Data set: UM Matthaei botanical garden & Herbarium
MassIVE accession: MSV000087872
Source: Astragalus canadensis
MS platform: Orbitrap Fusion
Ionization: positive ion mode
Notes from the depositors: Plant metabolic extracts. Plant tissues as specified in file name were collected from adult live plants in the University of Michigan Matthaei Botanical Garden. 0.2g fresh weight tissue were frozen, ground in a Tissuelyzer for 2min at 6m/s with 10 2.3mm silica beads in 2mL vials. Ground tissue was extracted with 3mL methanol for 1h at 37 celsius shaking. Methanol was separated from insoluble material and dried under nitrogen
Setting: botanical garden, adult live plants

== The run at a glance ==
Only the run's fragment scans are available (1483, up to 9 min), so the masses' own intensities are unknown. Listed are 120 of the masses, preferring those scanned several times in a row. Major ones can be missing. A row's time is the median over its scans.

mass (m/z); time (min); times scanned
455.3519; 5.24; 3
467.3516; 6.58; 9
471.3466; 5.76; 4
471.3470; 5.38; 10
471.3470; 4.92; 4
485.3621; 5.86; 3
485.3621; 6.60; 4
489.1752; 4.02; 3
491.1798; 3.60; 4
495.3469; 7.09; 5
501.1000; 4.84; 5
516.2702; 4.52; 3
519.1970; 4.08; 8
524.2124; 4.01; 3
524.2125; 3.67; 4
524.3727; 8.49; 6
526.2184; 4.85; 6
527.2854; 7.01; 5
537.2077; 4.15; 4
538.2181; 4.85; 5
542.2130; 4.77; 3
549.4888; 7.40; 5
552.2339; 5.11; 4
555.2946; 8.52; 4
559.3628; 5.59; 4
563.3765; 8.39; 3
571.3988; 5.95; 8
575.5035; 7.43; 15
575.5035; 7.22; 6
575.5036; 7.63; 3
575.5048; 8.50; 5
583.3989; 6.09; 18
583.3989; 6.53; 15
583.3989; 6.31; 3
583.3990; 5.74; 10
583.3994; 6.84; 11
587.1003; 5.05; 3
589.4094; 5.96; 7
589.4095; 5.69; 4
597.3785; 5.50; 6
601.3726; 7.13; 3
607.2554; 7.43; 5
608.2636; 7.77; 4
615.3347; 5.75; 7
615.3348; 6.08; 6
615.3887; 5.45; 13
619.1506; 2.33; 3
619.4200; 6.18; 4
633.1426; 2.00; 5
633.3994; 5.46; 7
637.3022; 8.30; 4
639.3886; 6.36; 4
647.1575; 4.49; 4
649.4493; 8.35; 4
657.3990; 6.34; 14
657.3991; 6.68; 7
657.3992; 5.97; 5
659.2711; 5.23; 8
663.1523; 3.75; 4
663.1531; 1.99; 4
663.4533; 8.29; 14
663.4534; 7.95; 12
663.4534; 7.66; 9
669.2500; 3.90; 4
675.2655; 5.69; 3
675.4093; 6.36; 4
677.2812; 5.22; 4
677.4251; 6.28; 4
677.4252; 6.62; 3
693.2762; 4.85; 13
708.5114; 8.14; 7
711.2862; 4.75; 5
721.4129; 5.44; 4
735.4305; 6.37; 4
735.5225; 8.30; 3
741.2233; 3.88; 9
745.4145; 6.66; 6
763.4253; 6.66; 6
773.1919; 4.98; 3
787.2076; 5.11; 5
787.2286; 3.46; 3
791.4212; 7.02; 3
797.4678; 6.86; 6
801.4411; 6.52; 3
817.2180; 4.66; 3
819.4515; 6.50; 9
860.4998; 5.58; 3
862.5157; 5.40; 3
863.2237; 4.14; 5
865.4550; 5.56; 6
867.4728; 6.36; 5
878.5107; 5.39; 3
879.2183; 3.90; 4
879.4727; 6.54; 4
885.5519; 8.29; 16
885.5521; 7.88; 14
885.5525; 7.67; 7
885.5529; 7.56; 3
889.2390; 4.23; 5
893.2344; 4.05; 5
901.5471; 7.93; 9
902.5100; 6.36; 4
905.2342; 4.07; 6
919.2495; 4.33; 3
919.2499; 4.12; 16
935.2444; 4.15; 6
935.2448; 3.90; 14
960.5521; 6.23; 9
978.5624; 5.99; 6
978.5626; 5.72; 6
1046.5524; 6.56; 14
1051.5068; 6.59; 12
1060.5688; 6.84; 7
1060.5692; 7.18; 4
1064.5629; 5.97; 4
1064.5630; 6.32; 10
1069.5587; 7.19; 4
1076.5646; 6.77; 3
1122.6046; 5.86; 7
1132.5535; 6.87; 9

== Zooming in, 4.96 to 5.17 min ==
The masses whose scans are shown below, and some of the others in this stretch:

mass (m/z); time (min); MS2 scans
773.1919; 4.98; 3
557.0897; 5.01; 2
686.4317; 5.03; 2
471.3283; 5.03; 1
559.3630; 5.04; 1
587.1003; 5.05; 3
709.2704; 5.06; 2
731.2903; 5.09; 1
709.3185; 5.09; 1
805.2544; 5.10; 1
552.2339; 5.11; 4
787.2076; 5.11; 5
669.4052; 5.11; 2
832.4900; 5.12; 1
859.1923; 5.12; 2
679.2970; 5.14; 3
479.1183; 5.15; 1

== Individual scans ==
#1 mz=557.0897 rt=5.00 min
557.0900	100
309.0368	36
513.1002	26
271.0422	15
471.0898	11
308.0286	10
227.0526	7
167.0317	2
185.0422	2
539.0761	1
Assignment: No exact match. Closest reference: Quercetin 3-O-malonylglucoside, O=C(O)CC(=O)OCC1OC(Oc2c(-c3ccc(O)c(O)c3)oc3cc(O)cc(O)c3c2=O)C(O)C(O)C1O ([M+Na]+ 573.0851), shifted by -15.9949 (-O). 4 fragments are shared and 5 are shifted. Likely C24H22O14, observed as [M+Na]+. The formula is firmer than the structure.
Peaks: 557.0900: C24H22NaO14+ (precursor); 513.1002: C23H22NaO12+ (CO2 lost); 471.0898: C21H20NaO11+ (C3H2O3 lost); 309.0368: C15H10NaO6+; 308.0286: C15H9NaO6+•; 271.0422: C9H12NaO8+; 227.0526: C8H12NaO6+; 185.0422: C6H10NaO5+; 167.0317: C6H8NaO4+

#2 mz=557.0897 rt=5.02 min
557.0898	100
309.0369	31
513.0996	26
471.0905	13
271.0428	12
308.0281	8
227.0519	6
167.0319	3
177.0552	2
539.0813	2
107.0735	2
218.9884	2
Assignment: Level 3: related to the [M+Na]+ ion of Quercetin 3-O-malonylglucoside, O=C(O)CC(=O)OCC1OC(Oc2c(-c3ccc(O)c(O)c3)oc3cc(O)cc(O)c3c2=O)C(O)C(O)C1O, with -O (-15.9949 Da). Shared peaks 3, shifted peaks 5. Formula C24H22O14, [M+Na]+. The scaffold is a hypothesis.
Peaks: 557.0898: C24H22NaO14+ (precursor); 539.0813: C24H20NaO13+ (H2O lost); 513.0996: C23H22NaO12+ (CO2 lost); 471.0905: C21H20NaO11+ (C3H2O3 lost); 309.0369: C15H10NaO6+; 271.0428: C9H12NaO8+; 167.0319: C6H8NaO4+

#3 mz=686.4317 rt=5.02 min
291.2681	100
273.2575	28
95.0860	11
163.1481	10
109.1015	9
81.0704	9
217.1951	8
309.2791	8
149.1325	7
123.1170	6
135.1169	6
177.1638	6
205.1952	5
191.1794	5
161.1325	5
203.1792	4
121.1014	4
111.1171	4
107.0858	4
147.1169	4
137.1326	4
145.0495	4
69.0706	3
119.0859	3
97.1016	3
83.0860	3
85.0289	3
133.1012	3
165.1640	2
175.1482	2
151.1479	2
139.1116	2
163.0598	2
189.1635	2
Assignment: C32H64NO14+; most likely C32H60O14 as [M+NH4]+. No structure assigned.
Peaks: 309.2791: C20H37O2+; 291.2681: C20H35O+; 273.2575: C20H33+; 217.1951: C16H25+; 205.1952: C15H25+; 203.1792: C15H23+; 191.1794: C14H23+; 177.1638: C13H21+; 163.1481: C12H19+; 161.1325: C12H17+; 149.1325: C11H17+; 147.1169: C11H15+; 135.1169: C10H15+; 121.1014: C9H13+; 111.1171: C8H15+; 109.1015: C8H13+; 107.0858: C8H11+; 95.0860: C7H11+; 81.0704: C6H9+

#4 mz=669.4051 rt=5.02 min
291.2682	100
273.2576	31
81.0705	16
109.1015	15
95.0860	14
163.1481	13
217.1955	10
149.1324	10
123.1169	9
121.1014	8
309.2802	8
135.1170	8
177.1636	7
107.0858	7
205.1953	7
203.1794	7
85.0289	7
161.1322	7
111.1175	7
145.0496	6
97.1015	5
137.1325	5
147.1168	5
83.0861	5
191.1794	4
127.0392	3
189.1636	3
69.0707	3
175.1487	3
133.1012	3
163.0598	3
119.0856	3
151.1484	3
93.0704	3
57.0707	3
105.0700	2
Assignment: Ion formula C32H61O14+; adduct and structure open. Likely class: Fatty Acyls.
Peaks: 309.2802: C20H37O2+; 291.2682: C20H35O+; 273.2576: C20H33+; 217.1955: C16H25+; 205.1953: C15H25+; 203.1794: C15H23+; 191.1794: C14H23+; 177.1636: C13H21+; 163.1481: C12H19+; 161.1322: C12H17+; 149.1324: C11H17+; 147.1168: C11H15+; 145.0496: C6H9O4+; 137.1325: C10H17+; 135.1170: C10H15+; 121.1014: C9H13+; 111.1175: C8H15+; 109.1015: C8H13+; 107.0858: C8H11+; 97.1015: C7H13+; 95.0860: C7H11+; 85.0289: C4H5O2+; 83.0861: C6H11+; 81.0705: C6H9+

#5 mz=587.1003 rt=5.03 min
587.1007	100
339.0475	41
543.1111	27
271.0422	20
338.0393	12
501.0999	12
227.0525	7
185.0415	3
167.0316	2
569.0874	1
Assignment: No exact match. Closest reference: Quercetin 3-O-malonylglucoside, O=C(O)CC(=O)OCC1OC(Oc2c(-c3ccc(O)c(O)c3)oc3cc(O)cc(O)c3c2=O)C(O)C(O)C1O ([M+Na]+ 573.0851), shifted by +14.0157 (+CH2). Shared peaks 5, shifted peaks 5. Formula C25H24O15, [M+Na]+. The scaffold is a hypothesis.
Peaks: 587.1007: C25H24NaO15+ (precursor); 543.1111: C24H24NaO13+ (CO2 lost); 501.0999: C22H22NaO12+ (C3H2O3 lost); 339.0475: C16H12NaO7+; 338.0393: C16H11NaO7+•; 271.0422: C9H12NaO8+; 227.0525: C8H12NaO6+; 167.0316: C6H8NaO4+

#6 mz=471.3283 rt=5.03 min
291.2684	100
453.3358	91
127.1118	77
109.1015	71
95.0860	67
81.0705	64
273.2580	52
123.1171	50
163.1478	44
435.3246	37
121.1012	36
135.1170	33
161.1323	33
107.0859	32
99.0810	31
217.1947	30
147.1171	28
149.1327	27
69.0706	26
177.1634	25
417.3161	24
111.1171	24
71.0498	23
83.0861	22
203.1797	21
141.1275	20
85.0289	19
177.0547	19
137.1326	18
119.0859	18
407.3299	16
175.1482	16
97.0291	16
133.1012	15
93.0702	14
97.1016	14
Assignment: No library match. No formula scored well. Fragments with one fitting formula: 163.1478 C12H19+, 161.1323 C12H17+, 149.1327 C11H17+, 147.1171 C11H15+, 137.1326 C10H17+, 135.1170 C10H15+, 133.1012 C10H13+, 121.1012 C9H13+, 119.0859 C9H11+, 111.1171 C8H15+, 109.1015 C8H13+, 107.0859 C8H11+, 99.0810 C6H11O+, 97.1016 C7H13+, 97.0291 C5H5O2+, 95.0860 C7H11+, 93.0702 C7H9+, 85.0289 C4H5O2+, 83.0861 C6H11+, 81.0705 C6H9+, 71.0498 C4H7O+, 69.0706 C5H9+.

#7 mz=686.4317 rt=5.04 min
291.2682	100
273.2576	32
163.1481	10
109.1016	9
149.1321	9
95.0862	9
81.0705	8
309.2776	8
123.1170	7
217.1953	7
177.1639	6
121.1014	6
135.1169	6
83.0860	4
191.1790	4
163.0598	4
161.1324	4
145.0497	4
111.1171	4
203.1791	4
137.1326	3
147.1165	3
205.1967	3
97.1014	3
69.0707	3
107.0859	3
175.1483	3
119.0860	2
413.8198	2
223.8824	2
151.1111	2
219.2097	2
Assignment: C32H64NO14+; most likely C32H60O14 as [M+NH4]+. No structure assigned.
Peaks: 291.2682: C20H35O+; 273.2576: C20H33+; 217.1953: C16H25+; 191.1790: C14H23+; 177.1639: C13H21+; 163.1481: C12H19+; 163.0598: C6H11O5+; 161.1324: C12H17+; 149.1321: C11H17+; 145.0497: C6H9O4+; 135.1169: C10H15+; 121.1014: C9H13+; 111.1171: C8H15+; 109.1016: C8H13+; 95.0862: C7H11+; 83.0860: C6H11+; 81.0705: C6H9+

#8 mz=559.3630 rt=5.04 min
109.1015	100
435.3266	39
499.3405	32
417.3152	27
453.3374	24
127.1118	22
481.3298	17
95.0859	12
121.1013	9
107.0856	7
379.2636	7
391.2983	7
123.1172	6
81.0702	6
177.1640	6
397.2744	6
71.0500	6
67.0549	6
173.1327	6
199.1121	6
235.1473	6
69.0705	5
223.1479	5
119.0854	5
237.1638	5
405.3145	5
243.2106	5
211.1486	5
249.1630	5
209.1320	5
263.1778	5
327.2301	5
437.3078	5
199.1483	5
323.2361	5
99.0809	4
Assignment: Ion formula C33H51O7+; adduct and structure open.
Peaks: 499.3405: C31H47O5+ (C2H4O2 lost); 453.3374: C30H45O3+; 437.3078: C29H41O3+; 435.3266: C30H43O2+; 417.3152: C30H41O+; 405.3145: C29H41O+; 397.2744: C26H37O3+; 379.2636: C26H35O2+; 323.2361: C23H31O+; 243.2106: C18H27+; 237.1638: C18H21+; 223.1479: C17H19+; 211.1486: C16H19+; 209.1320: C16H17+; 199.1483: C15H19+; 199.1121: C14H15O+; 177.1640: C13H21+; 173.1327: C13H17+; 127.1118: C8H15O+; 121.1013: C9H13+; 119.0854: C9H11+; 109.1015: C8H13+; 107.0856: C8H11+; 99.0809: C6H11O+; 95.0859: C7H11+; 81.0702: C6H9+; 71.0500: C4H7O+; 69.0705: C5H9+; 67.0549: C5H7+

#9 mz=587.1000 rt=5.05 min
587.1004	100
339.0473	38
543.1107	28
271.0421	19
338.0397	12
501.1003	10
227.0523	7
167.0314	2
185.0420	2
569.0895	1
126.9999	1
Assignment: Level 3: related to the [M+Na]+ ion of Quercetin 3-O-malonylglucoside, O=C(O)CC(=O)OCC1OC(Oc2c(-c3ccc(O)c(O)c3)oc3cc(O)cc(O)c3c2=O)C(O)C(O)C1O, with +CH2 (+14.0157 Da). 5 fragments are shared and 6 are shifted. That gives C25H24O15 ([M+Na]+). Probably one more CH2 (methylated form or homolog); the site is not known. The scaffold is a hypothesis.
Peaks: 587.1004: C25H24NaO15+ (precursor); 569.0895: C25H22NaO14+ (H2O lost); 543.1107: C24H24NaO13+ (CO2 lost); 501.1003: C22H22NaO12+ (C3H2O3 lost); 339.0473: C16H12NaO7+; 338.0397: C16H11NaO7+•; 271.0421: C9H12NaO8+; 227.0523: C8H12NaO6+; 185.0420: C6H10NaO5+; 167.0314: C6H8NaO4+; 126.9999: C3H4NaO4+

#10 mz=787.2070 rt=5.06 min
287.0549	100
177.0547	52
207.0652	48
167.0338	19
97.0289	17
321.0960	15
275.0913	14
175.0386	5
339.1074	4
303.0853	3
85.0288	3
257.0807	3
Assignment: Ion formula C37H39O19+; adduct and structure open. Likely class: Flavonoids.
Peaks: 339.1074: C16H19O8+; 287.0549: C15H11O6+; 275.0913: C15H15O5+; 207.0652: C11H11O4+; 177.0547: C10H9O3+; 175.0386: C10H7O3+; 167.0338: C8H7O4+; 97.0289: C5H5O2+

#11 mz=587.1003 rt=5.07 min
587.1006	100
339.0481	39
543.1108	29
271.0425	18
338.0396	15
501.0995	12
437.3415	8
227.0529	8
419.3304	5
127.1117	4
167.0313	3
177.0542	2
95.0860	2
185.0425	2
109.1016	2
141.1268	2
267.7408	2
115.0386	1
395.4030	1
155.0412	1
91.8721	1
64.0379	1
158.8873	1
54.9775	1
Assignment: C25H24NaO15+; most likely C25H24O15 as [M+Na]+. No structure assigned. Likely class: Flavonoids.
Possible structures for C25H24O15 [M+Na]+ (probability): Isorhamnetin 3-(6''-malonylglucoside), COc1cc(-c2oc3cc(O)cc(O)c3c(=O)c2OC2OC(COC(=O)CC(=O)O)C(O)C(O)C2O)ccc1O 0.23; COc1cc(O)c2c(=O)c(OC3OC(COC(=O)CC(=O)O)C(O)C(O)C3O)c(-c3ccc(O)c(O)c3)oc2c1 (in silico) 0.09; COc1ccc(-c2oc3cc(O)cc(O)c3c(=O)c2OC2OC(COC(=O)CC(=O)O)C(O)C(O)C2O)cc1O (in silico) 0.03; none of these 0.65
Peaks: 587.1006: C25H24NaO15+ (precursor); 543.1108: C24H24NaO13+ (CO2 lost); 501.0995: C22H22NaO12+ (C3H2O3 lost); 339.0481: C16H12NaO7+; 338.0396: C16H11NaO7+•; 271.0425: C9H12NaO8+; 227.0529: C8H12NaO6+; 185.0425: C6H10NaO5+; 177.0542: C10H9O3+; 167.0313: C6H8NaO4+; 141.1268: C9H17O+; 127.1117: C8H15O+; 109.1016: C8H13+; 95.0860: C7H11+

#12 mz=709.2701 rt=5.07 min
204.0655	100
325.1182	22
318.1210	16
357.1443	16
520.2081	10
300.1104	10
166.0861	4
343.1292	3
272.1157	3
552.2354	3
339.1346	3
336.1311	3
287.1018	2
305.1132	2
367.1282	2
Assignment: Ion formula probably C35H41N4O12+.
Possible structures for C35H40N4O12 [M+H]+ (probability): COC(=O)C1C(=O)c2c([nH]c(Cc3[nH]c(C=O)c(C)c3CCO)c2C)C1c1[nH]c(CC2NC(=O)C(C(O)CO)=C2C(=O)O)c(C)c1CCC(=O)O (in silico) 0.12; none of these 0.88
Peaks: 520.2081: C28H30N3O7+; 357.1443: C19H21N2O5+; 325.1182: C18H17N2O4+; 318.1210: C16H18N2O5+•; 204.0655: C11H10NO3+; 166.0861: C9H12NO2+

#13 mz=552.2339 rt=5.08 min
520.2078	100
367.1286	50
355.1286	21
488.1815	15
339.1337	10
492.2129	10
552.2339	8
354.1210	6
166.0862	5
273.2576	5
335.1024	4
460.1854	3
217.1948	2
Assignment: C29H34N3O8+; most likely C29H33N3O8 as [M+H]+. No structure assigned.
Peaks: 552.2339: C29H34N3O8+ (precursor); 520.2078: C28H30N3O7+ (CH4O lost); 492.2129: C27H30N3O6+ (C2H4O2 lost); 488.1815: C27H26N3O6+; 367.1286: C20H19N2O5+; 355.1286: C19H19N2O5+; 354.1210: C16H20NO8+; 339.1337: C19H19N2O4+; 166.0862: C9H12NO2+

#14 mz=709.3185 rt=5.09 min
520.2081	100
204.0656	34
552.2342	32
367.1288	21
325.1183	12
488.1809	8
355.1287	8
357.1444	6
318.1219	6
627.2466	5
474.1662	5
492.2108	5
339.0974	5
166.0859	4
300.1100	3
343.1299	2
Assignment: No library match. Candidate ion formulas, none certain: C34H49N2O14+ 0.09.

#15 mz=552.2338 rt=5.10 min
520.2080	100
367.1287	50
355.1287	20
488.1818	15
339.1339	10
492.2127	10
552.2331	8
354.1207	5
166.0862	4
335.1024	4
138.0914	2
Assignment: C29H34N3O8+; most likely C29H33N3O8 as [M+H]+. No structure assigned. Likely class: Tetrapyrroles and derivatives.
Peaks: 552.2331: C29H34N3O8+ (precursor); 520.2080: C28H30N3O7+ (CH4O lost); 492.2127: C27H30N3O6+ (C2H4O2 lost); 488.1818: C27H26N3O6+; 367.1287: C20H19N2O5+; 355.1287: C19H19N2O5+; 354.1207: C16H20NO8+; 339.1339: C19H19N2O4+; 166.0862: C9H12NO2+

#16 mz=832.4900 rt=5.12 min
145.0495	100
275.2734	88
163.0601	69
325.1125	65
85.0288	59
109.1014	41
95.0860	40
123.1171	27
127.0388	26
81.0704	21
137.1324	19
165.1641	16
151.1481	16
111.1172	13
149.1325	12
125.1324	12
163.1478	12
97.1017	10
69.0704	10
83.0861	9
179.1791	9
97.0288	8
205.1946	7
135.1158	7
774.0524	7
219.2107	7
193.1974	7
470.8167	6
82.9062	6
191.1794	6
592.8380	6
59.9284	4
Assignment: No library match. No formula scored well. Fragments with one fitting formula: 165.1641 C12H21+, 163.1478 C12H19+, 151.1481 C11H19+, 149.1325 C11H17+, 137.1324 C10H17+, 125.1324 C9H17+, 111.1172 C8H15+, 109.1014 C8H13+, 97.1017 C7H13+, 97.0288 C5H5O2+, 95.0860 C7H11+, 85.0288 C4H5O2+, 83.0861 C6H11+, 81.0704 C6H9+, 69.0704 C5H9+.

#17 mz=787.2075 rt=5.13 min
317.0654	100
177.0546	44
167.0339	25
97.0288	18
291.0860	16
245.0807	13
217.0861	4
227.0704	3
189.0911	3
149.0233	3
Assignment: Ion formula C37H39O19+; adduct and structure open. Likely class: Flavonoids.
Peaks: 317.0654: C16H13O7+; 291.0860: C15H15O6+; 245.0807: C14H13O4+; 177.0546: C10H9O3+; 167.0339: C8H7O4+; 97.0288: C5H5O2+

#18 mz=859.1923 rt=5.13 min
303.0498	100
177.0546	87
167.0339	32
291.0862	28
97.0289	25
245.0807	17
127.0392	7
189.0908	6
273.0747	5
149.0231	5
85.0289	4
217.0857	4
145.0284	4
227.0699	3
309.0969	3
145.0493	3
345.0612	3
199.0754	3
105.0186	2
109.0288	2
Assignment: Ion formula C39H39O22+; adduct and structure open.
Peaks: 303.0498: C15H11O7+; 291.0862: C15H15O6+; 245.0807: C14H13O4+; 217.0857: C13H13O3+; 189.0908: C12H13O2+; 177.0546: C10H9O3+; 167.0339: C8H7O4+; 149.0231: C8H5O3+; 127.0392: C6H7O3+; 97.0289: C5H5O2+; 85.0289: C4H5O2+

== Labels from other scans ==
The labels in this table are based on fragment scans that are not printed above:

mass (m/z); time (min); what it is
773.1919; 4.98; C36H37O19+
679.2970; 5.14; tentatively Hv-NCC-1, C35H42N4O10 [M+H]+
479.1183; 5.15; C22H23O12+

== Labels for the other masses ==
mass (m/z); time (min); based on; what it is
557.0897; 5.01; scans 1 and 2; probably C24H22O14 [M+Na]+
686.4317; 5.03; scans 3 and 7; probably C32H60O14 [M+NH4]+
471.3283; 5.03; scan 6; not assigned
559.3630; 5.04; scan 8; C33H51O7+
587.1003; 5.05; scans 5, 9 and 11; probably C25H24O15 [M+Na]+
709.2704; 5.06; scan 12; tentatively C35H41N4O12+
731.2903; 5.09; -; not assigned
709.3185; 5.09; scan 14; not assigned
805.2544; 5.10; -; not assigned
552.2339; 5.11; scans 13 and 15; probably C29H33N3O8 [M+H]+
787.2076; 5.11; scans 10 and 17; C37H39O19+
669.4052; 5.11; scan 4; C32H61O14+
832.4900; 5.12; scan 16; not assigned
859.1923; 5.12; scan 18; C39H39O22+